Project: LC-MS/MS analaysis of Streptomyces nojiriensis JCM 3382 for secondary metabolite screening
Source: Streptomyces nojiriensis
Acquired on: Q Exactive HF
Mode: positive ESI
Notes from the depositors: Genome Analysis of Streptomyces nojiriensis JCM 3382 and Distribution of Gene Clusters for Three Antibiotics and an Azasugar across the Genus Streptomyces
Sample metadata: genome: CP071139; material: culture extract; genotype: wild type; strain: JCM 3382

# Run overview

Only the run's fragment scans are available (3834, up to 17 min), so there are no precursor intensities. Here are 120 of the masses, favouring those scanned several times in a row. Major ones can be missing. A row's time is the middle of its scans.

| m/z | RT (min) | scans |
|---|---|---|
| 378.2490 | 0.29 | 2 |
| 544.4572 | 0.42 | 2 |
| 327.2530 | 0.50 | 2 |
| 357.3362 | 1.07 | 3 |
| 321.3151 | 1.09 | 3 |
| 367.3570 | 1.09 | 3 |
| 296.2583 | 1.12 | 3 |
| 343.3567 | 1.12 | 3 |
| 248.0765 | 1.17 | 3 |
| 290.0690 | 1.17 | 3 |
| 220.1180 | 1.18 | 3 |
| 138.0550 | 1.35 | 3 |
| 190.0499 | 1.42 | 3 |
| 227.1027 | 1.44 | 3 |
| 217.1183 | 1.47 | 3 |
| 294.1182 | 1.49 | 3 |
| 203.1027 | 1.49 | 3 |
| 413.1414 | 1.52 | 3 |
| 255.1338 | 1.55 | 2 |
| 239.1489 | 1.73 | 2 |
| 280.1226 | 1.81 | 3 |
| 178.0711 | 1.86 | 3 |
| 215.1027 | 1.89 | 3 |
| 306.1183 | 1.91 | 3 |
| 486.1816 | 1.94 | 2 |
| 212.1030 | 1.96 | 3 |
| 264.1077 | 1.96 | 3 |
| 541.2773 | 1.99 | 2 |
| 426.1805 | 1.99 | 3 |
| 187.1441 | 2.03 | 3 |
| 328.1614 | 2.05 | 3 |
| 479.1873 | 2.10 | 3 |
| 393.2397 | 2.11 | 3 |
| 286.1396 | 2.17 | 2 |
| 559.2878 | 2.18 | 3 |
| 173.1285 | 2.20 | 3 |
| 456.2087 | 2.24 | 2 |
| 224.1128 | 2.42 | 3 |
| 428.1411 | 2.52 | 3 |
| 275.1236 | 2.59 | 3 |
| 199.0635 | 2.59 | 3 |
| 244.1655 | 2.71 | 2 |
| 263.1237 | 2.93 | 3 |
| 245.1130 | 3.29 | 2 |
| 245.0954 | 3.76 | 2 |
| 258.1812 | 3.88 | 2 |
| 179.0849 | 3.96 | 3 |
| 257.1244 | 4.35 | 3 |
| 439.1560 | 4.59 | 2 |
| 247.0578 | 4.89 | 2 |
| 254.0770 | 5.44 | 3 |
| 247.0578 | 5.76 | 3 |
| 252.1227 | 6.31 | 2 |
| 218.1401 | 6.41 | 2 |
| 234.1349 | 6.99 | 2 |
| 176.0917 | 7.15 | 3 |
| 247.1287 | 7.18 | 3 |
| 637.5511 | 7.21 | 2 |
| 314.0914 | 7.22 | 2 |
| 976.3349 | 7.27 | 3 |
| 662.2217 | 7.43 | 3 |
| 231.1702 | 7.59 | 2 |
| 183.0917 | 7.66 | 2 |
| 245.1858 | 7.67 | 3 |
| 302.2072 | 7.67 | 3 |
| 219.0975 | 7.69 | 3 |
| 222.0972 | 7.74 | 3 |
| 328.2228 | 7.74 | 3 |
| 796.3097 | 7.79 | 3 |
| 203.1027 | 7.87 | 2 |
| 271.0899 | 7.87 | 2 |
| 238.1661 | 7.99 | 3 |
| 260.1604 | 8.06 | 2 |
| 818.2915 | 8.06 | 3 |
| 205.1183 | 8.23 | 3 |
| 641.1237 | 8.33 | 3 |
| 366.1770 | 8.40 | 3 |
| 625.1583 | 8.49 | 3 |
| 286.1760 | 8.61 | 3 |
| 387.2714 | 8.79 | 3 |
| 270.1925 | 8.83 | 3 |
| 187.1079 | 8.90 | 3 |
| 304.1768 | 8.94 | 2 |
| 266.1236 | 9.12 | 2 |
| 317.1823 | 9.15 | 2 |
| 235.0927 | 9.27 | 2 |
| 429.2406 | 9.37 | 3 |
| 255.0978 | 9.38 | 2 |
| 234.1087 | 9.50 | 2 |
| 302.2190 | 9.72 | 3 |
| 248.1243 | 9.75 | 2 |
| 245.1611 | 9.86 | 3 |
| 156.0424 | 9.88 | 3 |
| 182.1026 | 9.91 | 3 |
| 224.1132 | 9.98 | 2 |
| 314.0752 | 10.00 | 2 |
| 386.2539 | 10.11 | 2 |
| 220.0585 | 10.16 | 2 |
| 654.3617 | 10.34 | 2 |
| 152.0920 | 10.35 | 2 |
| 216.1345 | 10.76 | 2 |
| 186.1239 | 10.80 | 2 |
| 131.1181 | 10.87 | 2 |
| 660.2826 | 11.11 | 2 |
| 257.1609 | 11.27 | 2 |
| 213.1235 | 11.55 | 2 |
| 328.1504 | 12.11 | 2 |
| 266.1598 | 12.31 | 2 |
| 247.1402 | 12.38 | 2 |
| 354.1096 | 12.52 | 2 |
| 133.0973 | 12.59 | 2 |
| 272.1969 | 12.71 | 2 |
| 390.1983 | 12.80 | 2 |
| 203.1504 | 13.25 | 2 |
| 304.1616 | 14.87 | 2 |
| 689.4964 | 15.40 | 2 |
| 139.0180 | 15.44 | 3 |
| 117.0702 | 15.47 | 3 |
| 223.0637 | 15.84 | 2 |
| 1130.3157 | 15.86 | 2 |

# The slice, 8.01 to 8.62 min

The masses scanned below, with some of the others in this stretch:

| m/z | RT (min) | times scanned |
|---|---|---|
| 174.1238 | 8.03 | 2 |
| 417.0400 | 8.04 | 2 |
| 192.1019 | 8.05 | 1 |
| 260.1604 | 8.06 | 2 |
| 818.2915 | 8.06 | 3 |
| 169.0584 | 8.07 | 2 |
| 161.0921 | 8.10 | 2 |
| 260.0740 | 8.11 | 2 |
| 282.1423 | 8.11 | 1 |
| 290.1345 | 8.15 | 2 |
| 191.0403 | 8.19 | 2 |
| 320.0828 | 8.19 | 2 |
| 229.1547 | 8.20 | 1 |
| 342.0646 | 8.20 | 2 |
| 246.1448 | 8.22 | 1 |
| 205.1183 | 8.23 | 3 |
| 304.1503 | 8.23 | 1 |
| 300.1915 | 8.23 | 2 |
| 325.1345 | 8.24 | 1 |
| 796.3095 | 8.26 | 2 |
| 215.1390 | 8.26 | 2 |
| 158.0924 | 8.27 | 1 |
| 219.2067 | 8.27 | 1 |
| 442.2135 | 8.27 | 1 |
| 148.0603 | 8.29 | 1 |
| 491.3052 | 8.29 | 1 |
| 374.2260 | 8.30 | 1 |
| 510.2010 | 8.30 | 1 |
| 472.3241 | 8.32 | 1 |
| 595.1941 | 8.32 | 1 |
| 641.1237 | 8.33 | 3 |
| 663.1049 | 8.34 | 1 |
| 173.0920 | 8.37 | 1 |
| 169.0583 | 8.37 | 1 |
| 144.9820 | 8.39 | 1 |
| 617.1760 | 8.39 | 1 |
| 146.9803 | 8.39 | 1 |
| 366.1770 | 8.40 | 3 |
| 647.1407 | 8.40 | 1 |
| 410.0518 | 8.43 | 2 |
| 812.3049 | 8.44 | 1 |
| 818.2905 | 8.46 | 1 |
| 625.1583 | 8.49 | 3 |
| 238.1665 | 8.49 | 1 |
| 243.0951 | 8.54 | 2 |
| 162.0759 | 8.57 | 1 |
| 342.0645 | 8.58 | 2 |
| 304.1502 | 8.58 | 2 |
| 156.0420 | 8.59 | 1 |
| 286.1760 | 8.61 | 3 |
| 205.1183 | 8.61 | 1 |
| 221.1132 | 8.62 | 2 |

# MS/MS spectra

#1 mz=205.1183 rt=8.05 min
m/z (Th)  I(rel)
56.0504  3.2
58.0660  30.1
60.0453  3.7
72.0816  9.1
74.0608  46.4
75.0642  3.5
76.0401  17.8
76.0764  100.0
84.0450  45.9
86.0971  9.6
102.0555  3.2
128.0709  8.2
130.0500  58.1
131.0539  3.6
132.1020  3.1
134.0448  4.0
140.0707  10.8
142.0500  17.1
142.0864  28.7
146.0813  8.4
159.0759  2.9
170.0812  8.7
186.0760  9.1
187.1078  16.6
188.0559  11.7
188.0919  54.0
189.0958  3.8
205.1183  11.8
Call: C8H17N2O4+; most likely C8H16N2O4 as [M+H]+. No structure assigned. Class: Carboxylic acids and derivatives.
Structure candidates for C8H16N2O4 [M+H]+, most likely first: 0.13 CC(CO)NC(CCC(N)=O)C(=O)O; 0.12 gamma-glutamyl-alaninol, CC(CO)NC(=O)CCC(N)C(=O)O; 0.75 not listed
Peaks: m/z 58.0660 C3H8N+; m/z 72.0816 C4H10N+; m/z 74.0608 C3H8NO+; m/z 76.0401 C2H6NO2+; m/z 76.0764 C3H10NO+; m/z 84.0450 C4H6NO+; m/z 86.0971 C5H12N+; m/z 128.0709 C6H10NO2+; m/z 130.0500 C5H8NO3+; m/z 140.0707 C7H10NO2+; m/z 142.0500 C6H8NO3+; m/z 142.0864 C7H12NO2+; m/z 146.0813 C6H12NO3+; m/z 170.0812 C8H12NO3+; m/z 187.1078 C8H15N2O3+; m/z 188.0919 C8H14NO4+; m/z 205.1183 precursor

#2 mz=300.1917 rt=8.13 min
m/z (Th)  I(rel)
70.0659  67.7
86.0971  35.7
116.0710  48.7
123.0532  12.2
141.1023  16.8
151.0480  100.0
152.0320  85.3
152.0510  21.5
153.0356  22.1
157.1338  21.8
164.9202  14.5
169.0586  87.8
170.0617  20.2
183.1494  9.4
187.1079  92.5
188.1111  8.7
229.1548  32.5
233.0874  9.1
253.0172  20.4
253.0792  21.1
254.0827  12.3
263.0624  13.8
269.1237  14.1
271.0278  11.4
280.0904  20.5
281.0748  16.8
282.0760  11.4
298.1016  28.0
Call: Ion formula probably C14H26N3O4+. This spectrum alone may not be enough to confirm it. Much of the strong signal is not assigned to this ion.

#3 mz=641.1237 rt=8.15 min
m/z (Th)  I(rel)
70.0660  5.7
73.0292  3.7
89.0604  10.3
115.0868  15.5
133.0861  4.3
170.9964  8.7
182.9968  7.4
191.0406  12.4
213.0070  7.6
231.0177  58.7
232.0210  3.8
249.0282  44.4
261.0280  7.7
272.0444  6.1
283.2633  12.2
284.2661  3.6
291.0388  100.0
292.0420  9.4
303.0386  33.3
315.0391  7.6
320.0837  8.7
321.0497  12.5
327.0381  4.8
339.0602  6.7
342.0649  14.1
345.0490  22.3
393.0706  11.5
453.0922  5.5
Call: By mass alone: 115.0868 C5H11N2O+, 89.0604 C4H9O2+.

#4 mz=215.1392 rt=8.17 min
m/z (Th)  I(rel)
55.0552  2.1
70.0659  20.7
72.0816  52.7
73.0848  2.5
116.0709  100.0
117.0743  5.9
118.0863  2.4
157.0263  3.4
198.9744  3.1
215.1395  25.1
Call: Putatively Valylproline (C10H18N2O3, [M+H]+): CC(C)C(N)C(=O)N1CCCC1C(=O)O. (Carboxylic acids and derivatives).
Peaks: m/z 55.0552 C4H7+; m/z 70.0659 C4H8N+ pyrrolinium (proline/pyrrolidine immonium); m/z 72.0816 C4H10N+ valine immonium; m/z 116.0709 C5H10NO2+ from *N1CCCC1C(=O)O; m/z 118.0863 C5H12NO2+; m/z 215.1395 precursor

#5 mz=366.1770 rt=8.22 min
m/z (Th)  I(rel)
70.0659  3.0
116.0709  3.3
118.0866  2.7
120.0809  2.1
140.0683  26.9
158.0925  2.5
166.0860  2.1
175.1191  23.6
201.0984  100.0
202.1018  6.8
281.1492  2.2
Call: C16H24N5O5+; most likely C16H23N5O5 as [M+H]+. No structure assigned. Class: Carboxylic acids and derivatives.
Peaks: m/z 175.1191 C6H15N4O2+; m/z 201.0984 C7H13N4O3+

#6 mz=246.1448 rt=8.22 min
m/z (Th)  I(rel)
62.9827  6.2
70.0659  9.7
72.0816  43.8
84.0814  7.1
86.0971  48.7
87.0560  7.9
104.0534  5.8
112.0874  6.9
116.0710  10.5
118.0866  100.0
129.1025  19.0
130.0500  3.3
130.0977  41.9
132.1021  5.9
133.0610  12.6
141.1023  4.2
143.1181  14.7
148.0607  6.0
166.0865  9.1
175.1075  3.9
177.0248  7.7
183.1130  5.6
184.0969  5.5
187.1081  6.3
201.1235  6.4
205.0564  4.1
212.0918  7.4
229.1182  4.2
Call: C10H20N3O4+; most likely C10H19N3O4 as [M+H]+. No structure assigned. Class: Carboxylic acids and derivatives.
Structure candidates for C10H19N3O4 [M+H]+, most likely first: 0.10 Gly-Leu-Gly, CC(C)CC(NC(=O)CN)C(=O)NCC(=O)O; 0.06 Gly-Ile-Gly, CCC(C)C(NC(=O)CN)C(=O)NCC(=O)O; 0.84 not listed
Peaks: m/z 70.0659 C4H8N+; m/z 72.0816 C4H10N+; m/z 84.0814 C5H10N+; m/z 86.0971 C5H12N+; m/z 87.0560 C3H7N2O+; m/z 112.0874 C5H10N3+; m/z 116.0710 C5H10NO2+; m/z 118.0866 C5H12NO2+; m/z 129.1025 C6H13N2O+; m/z 130.0977 C5H12N3O+; m/z 133.0610 C4H9N2O3+; m/z 141.1023 C7H13N2O+; m/z 143.1181 C7H15N2O+; m/z 148.0607 C5H10NO4+; m/z 166.0865 C9H12NO2+; m/z 183.1130 C9H15N2O2+; m/z 184.0969 C9H14NO3+; m/z 187.1081 C8H15N2O3+; m/z 201.1235 C9H17N2O3+; m/z 229.1182 C10H17N2O4+

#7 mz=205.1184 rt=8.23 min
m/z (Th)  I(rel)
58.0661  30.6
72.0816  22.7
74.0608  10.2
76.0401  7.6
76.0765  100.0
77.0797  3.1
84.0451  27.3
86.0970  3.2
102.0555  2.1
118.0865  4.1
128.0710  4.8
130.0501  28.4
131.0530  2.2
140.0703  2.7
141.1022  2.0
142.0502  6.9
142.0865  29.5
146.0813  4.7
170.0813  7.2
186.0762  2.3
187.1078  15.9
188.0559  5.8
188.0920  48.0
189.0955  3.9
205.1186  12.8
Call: C8H17N2O4+; most likely C8H16N2O4 as [M+H]+. No structure assigned. Class: Carboxylic acids and derivatives.
Peaks: m/z 58.0661 C3H8N+; m/z 72.0816 C4H10N+; m/z 74.0608 C3H8NO+; m/z 76.0401 C2H6NO2+; m/z 76.0765 C3H10NO+; m/z 84.0451 C4H6NO+; m/z 118.0865 C5H12NO2+; m/z 128.0710 C6H10NO2+; m/z 130.0501 C5H8NO3+; m/z 142.0502 C6H8NO3+; m/z 142.0865 C7H12NO2+; m/z 146.0813 C6H12NO3+; m/z 170.0813 C8H12NO3+; m/z 187.1078 C8H15N2O3+; m/z 188.0920 C8H14NO4+; m/z 205.1186 precursor

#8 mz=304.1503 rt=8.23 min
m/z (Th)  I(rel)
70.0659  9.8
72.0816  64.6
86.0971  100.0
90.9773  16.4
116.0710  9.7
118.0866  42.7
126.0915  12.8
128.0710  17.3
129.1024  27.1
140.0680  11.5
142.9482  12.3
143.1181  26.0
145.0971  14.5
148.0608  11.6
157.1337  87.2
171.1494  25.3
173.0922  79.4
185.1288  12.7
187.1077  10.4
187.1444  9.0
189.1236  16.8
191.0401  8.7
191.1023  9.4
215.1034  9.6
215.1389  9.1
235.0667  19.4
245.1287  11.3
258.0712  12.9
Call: C12H22N3O6+; most likely C12H21N3O6 as [M+H]+. No structure assigned.
Peaks: m/z 70.0659 C4H8N+; m/z 72.0816 C4H10N+; m/z 86.0971 C5H12N+; m/z 116.0710 C5H10NO2+; m/z 118.0866 C5H12NO2+; m/z 126.0915 C7H12NO+; m/z 128.0710 C6H10NO2+; m/z 129.1024 C6H13N2O+; m/z 143.1181 C7H15N2O+; m/z 145.0971 C6H13N2O2+; m/z 148.0608 C5H10NO4+; m/z 157.1337 C8H17N2O+; m/z 171.1494 C9H19N2O+; m/z 173.0922 C7H13N2O3+; m/z 185.1288 C9H17N2O2+; m/z 187.1077 C8H15N2O3+; m/z 187.1444 C9H19N2O2+; m/z 189.1236 C8H17N2O3+; m/z 191.1023 C7H15N2O4+; m/z 215.1034 C9H15N2O4+; m/z 215.1389 C10H19N2O3+

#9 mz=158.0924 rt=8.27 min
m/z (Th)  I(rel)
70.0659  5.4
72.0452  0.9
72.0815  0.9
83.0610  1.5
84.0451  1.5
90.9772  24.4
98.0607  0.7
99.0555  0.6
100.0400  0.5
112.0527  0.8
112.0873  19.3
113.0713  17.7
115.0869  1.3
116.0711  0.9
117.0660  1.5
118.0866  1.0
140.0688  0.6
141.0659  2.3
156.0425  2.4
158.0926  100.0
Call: The ion is C6H12N3O2+.
Peaks: m/z 70.0659 C4H8N+; m/z 83.0610 C4H7N2+; m/z 84.0451 C4H6NO+; m/z 112.0873 C5H10N3+; m/z 113.0713 C5H9N2O+; m/z 115.0869 C5H11N2O+; m/z 117.0660 C4H9N2O2+; m/z 118.0866 C5H12NO2+; m/z 141.0659 C6H9N2O2+; m/z 158.0926 precursor

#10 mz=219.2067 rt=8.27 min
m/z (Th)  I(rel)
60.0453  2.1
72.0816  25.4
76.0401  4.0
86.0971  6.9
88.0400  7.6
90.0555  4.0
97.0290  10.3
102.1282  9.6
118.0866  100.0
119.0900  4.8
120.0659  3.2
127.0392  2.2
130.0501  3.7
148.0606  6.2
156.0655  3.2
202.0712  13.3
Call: Ion formula probably C11H27N2O2+.
Peaks: m/z 72.0816 C4H10N+; m/z 86.0971 C5H12N+; m/z 88.0400 C3H6NO2+; m/z 102.1282 C6H16N+; m/z 118.0866 C5H12NO2+

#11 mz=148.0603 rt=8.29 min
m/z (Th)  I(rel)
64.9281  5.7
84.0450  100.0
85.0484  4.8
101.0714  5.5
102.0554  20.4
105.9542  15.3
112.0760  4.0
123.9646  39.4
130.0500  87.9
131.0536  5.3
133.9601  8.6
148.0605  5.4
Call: [M+H]+ of C5H9NO4: glutamic acid, NC(CCC(=O)O)C(=O)O. Class: Carboxylic acids and derivatives.
Structure candidates for C5H9NO4 [M+H]+, most likely first: 0.93 glutamic acid, NC(CCC(=O)O)C(=O)O; 0.07 not listed
Peaks: m/z 84.0450 C4H6NO+; m/z 102.0554 C4H8NO2+; m/z 130.0500 C5H8NO3+; m/z 148.0605 precursor

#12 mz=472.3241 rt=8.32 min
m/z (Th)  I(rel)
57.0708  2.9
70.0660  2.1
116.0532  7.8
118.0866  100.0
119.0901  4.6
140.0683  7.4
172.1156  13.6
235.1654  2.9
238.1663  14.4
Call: Ranked ion formulas (unconfirmed): C29H46NO2S+ 0.55. Top candidate: [M+H]+ of C29H45NO2S. Under C29H46NO2S+: fragments: 172.1156 C9H18NS+, 118.0866 C5H12NO2+, 116.0532 C5H10NS+.

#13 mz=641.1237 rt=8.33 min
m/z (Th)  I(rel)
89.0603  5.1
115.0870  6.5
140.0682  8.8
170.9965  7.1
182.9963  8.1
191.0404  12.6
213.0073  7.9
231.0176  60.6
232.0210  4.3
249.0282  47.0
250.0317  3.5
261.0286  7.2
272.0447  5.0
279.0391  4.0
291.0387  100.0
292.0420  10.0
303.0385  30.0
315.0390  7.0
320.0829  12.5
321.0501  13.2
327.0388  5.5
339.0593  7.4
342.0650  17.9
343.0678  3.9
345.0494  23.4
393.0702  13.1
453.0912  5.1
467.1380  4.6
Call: By mass alone: 115.0870 C5H11N2O+, 89.0603 C4H9O2+.

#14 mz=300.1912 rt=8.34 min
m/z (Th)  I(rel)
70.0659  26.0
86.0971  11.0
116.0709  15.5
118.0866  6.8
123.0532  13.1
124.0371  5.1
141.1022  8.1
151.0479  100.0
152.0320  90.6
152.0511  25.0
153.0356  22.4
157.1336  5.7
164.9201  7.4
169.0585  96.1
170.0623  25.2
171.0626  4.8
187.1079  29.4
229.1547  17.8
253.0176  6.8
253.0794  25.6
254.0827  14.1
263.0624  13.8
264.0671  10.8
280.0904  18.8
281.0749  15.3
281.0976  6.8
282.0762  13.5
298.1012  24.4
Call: By mass alone: 157.1336 C8H17N2O+, 141.1022 C7H13N2O+, 118.0866 C5H12NO2+, 116.0709 C5H10NO2+, 86.0971 C5H12N+.

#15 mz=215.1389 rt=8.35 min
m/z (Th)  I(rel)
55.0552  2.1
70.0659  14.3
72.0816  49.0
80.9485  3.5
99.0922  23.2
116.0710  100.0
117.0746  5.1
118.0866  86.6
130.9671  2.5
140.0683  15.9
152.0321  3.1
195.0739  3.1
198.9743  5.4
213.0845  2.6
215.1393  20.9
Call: [M+H]+ of C10H18N2O3; probably Valylproline, CC(C)C(N)C(=O)N1CCCC1C(=O)O or a near isomer. Class: Carboxylic acids and derivatives.
Peaks: m/z 70.0659 C4H8N+; m/z 72.0816 C4H10N+; m/z 99.0922 C5H11N2+; m/z 116.0710 C5H10NO2+; m/z 118.0866 C5H12NO2+; m/z 215.1393 precursor

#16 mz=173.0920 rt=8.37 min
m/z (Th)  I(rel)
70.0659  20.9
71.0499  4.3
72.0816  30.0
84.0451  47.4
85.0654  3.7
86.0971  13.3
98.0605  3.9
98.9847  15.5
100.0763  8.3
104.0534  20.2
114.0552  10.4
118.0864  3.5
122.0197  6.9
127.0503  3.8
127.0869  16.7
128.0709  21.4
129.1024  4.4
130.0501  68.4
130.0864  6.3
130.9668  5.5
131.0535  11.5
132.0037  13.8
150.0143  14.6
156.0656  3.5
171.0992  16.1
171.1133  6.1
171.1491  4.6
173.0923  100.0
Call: C7H13N2O3+; most likely C7H12N2O3 as [M+H]+. No structure assigned. Class: Carboxylic acids and derivatives.
Peaks: m/z 70.0659 C4H8N+; m/z 71.0499 C4H7O+; m/z 72.0816 C4H10N+; m/z 84.0451 C4H6NO+; m/z 85.0654 C5H9O+; m/z 86.0971 C5H12N+; m/z 98.0605 C5H8NO+; m/z 100.0763 C5H10NO+; m/z 114.0552 C5H8NO2+; m/z 118.0864 C5H12NO2+; m/z 127.0503 C5H7N2O2+; m/z 127.0869 C6H11N2O+; m/z 128.0709 C6H10NO2+; m/z 129.1024 C6H13N2O+; m/z 130.0501 C5H8NO3+; m/z 130.0864 C6H12NO2+; m/z 156.0656 C7H10NO3+; m/z 173.0923 precursor

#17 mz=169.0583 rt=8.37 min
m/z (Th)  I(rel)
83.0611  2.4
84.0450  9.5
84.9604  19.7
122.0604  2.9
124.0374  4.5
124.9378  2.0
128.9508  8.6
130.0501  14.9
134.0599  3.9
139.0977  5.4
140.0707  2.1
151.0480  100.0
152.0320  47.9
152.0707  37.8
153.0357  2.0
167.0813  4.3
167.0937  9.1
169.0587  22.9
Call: C5H10N2NaO3+; most likely C5H10N2O3 as [M+Na]+. No structure assigned.
Structure candidates for C5H10N2O3 [M+Na]+, most likely first: 0.35 Glutamine, NC(=O)CCC(N)C(=O)O; 0.65 not listed
Peaks: m/z 84.0450 C4H6NO+; m/z 124.0374 C4H7NNaO2+; m/z 130.0501 C5H8NO3+; m/z 151.0480 C5H8N2NaO2+; m/z 152.0320 C5H7NNaO3+; m/z 169.0587 precursor

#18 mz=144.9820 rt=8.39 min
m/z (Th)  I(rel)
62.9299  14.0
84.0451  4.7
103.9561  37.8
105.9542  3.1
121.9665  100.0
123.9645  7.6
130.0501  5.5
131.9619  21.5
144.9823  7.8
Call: Likely inorganic or metal-containing ion.

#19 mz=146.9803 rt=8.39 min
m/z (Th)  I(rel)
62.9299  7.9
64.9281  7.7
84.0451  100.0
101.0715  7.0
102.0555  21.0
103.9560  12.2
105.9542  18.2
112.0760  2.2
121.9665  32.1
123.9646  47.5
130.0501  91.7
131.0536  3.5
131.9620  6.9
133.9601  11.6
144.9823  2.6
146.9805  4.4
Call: No annotation.

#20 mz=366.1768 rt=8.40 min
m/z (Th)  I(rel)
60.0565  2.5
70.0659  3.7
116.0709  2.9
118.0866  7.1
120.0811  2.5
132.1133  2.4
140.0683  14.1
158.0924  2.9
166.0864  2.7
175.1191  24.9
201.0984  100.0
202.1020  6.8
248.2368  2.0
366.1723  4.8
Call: C16H24N5O5+; most likely C16H23N5O5 as [M+H]+. No structure assigned. Class: Carboxylic acids and derivatives.
Peaks: m/z 118.0866 C5H12NO2+; m/z 175.1191 C6H15N4O2+; m/z 201.0984 C7H13N4O3+

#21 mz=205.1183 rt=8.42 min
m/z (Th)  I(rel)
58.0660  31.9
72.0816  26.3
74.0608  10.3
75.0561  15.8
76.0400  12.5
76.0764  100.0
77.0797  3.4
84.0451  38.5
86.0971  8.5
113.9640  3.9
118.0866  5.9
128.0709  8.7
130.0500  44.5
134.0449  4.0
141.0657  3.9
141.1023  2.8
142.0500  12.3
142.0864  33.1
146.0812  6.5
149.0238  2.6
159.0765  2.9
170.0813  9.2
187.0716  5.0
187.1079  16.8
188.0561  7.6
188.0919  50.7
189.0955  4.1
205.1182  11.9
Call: C8H17N2O4+; most likely C8H16N2O4 as [M+H]+. No structure assigned. Class: Carboxylic acids and derivatives.
Structure candidates for C8H16N2O4 [M+H]+, most likely first: 0.13 CC(CO)NC(CCC(N)=O)C(=O)O; 0.12 gamma-glutamyl-alaninol, CC(CO)NC(=O)CCC(N)C(=O)O; 0.75 not listed
Peaks: m/z 58.0660 C3H8N+; m/z 72.0816 C4H10N+; m/z 74.0608 C3H8NO+; m/z 75.0561 C2H7N2O+; m/z 76.0400 C2H6NO2+; m/z 76.0764 C3H10NO+; m/z 84.0451 C4H6NO+; m/z 86.0971 C5H12N+; m/z 118.0866 C5H12NO2+; m/z 128.0709 C6H10NO2+; m/z 130.0500 C5H8NO3+; m/z 134.0449 C4H8NO4+; m/z 142.0500 C6H8NO3+; m/z 142.0864 C7H12NO2+; m/z 146.0812 C6H12NO3+; m/z 170.0813 C8H12NO3+; m/z 187.1079 C8H15N2O3+; m/z 188.0919 C8H14NO4+; m/z 205.1182 precursor

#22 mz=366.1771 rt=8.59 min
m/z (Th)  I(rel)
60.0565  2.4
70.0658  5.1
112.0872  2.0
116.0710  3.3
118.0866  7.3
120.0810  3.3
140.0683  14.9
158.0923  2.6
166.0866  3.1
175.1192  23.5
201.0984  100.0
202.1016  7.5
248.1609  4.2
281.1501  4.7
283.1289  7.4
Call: C16H24N5O5+; most likely C16H23N5O5 as [M+H]+. No structure assigned. Class: Carboxylic acids and derivatives.
Peaks: m/z 70.0658 C4H8N+; m/z 118.0866 C5H12NO2+; m/z 175.1192 C6H15N4O2+; m/z 201.0984 C7H13N4O3+; m/z 281.1501 C14H21N2O4+; m/z 283.1289 C13H19N2O5+

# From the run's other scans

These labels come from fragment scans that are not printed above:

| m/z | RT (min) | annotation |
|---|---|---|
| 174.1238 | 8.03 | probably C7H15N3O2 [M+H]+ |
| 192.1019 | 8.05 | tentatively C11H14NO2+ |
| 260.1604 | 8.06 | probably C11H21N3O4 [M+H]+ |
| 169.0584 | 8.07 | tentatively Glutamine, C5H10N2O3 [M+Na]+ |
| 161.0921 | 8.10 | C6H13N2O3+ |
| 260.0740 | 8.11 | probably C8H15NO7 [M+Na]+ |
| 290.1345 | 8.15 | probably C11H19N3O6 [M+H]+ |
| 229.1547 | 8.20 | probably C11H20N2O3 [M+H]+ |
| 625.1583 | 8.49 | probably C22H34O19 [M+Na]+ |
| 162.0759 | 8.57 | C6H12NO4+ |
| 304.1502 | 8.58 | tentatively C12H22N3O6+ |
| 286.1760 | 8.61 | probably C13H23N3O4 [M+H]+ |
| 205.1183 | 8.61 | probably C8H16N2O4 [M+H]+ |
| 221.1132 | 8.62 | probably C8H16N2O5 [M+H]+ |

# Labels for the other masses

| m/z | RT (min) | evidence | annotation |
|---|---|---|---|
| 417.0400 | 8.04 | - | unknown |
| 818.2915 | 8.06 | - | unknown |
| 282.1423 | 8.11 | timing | probably [M+Na]+ of the molecule that gives 260.1604 (C11H21N3O4) |
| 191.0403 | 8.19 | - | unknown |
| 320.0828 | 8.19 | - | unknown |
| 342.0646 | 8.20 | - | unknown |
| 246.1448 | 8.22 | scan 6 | probably C10H19N3O4 [M+H]+ |
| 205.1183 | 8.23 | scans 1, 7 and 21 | probably C8H16N2O4 [M+H]+ |
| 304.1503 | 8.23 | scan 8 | probably C12H21N3O6 [M+H]+ |
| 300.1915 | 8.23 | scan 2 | tentatively C14H26N3O4+ (the spectrum may be mixed) |
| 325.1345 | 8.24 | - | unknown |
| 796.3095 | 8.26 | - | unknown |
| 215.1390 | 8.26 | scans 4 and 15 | putatively Valylproline, C10H18N2O3 [M+H]+ |
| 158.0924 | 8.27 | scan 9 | C6H12N3O2+ |
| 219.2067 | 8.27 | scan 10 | tentatively C11H27N2O2+ |
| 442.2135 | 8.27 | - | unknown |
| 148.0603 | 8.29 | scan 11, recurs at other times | glutamic acid, C5H9NO4 [M+H]+ (perhaps background, or a peak's tail) |
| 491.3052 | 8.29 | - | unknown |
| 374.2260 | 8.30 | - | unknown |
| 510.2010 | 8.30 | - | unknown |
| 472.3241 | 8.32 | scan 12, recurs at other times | unknown (perhaps background, or a peak's tail) |
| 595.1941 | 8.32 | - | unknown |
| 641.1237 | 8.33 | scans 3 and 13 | unknown |
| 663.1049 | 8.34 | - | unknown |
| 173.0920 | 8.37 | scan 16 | probably C7H12N2O3 [M+H]+ |
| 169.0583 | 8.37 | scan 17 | probably C5H10N2O3 [M+Na]+ |
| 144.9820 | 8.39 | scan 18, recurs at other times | probably an inorganic or metal-containing ion (perhaps background, or a peak's tail) |
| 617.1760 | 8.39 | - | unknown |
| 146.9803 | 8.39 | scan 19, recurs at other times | unknown (perhaps background, or a peak's tail) |
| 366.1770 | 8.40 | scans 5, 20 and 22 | probably C16H23N5O5 [M+H]+ |
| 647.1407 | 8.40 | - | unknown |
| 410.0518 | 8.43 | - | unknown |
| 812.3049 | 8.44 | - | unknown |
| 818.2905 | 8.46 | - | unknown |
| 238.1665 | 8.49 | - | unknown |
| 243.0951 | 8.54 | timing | probably [M+Na]+ of the molecule that gives 221.1132 (C8H16N2O5) |
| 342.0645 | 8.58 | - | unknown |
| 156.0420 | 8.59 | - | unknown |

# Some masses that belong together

- At 8.06 min, 2 masses probably come from one molecule, C11H21N3O4: 260.1604 [M+H]+ and 282.1423 [M+Na]+.
- At 8.62 min, 2 masses probably come from one molecule, C8H16N2O5: 221.1132 [M+H]+ and 243.0951 [M+Na]+.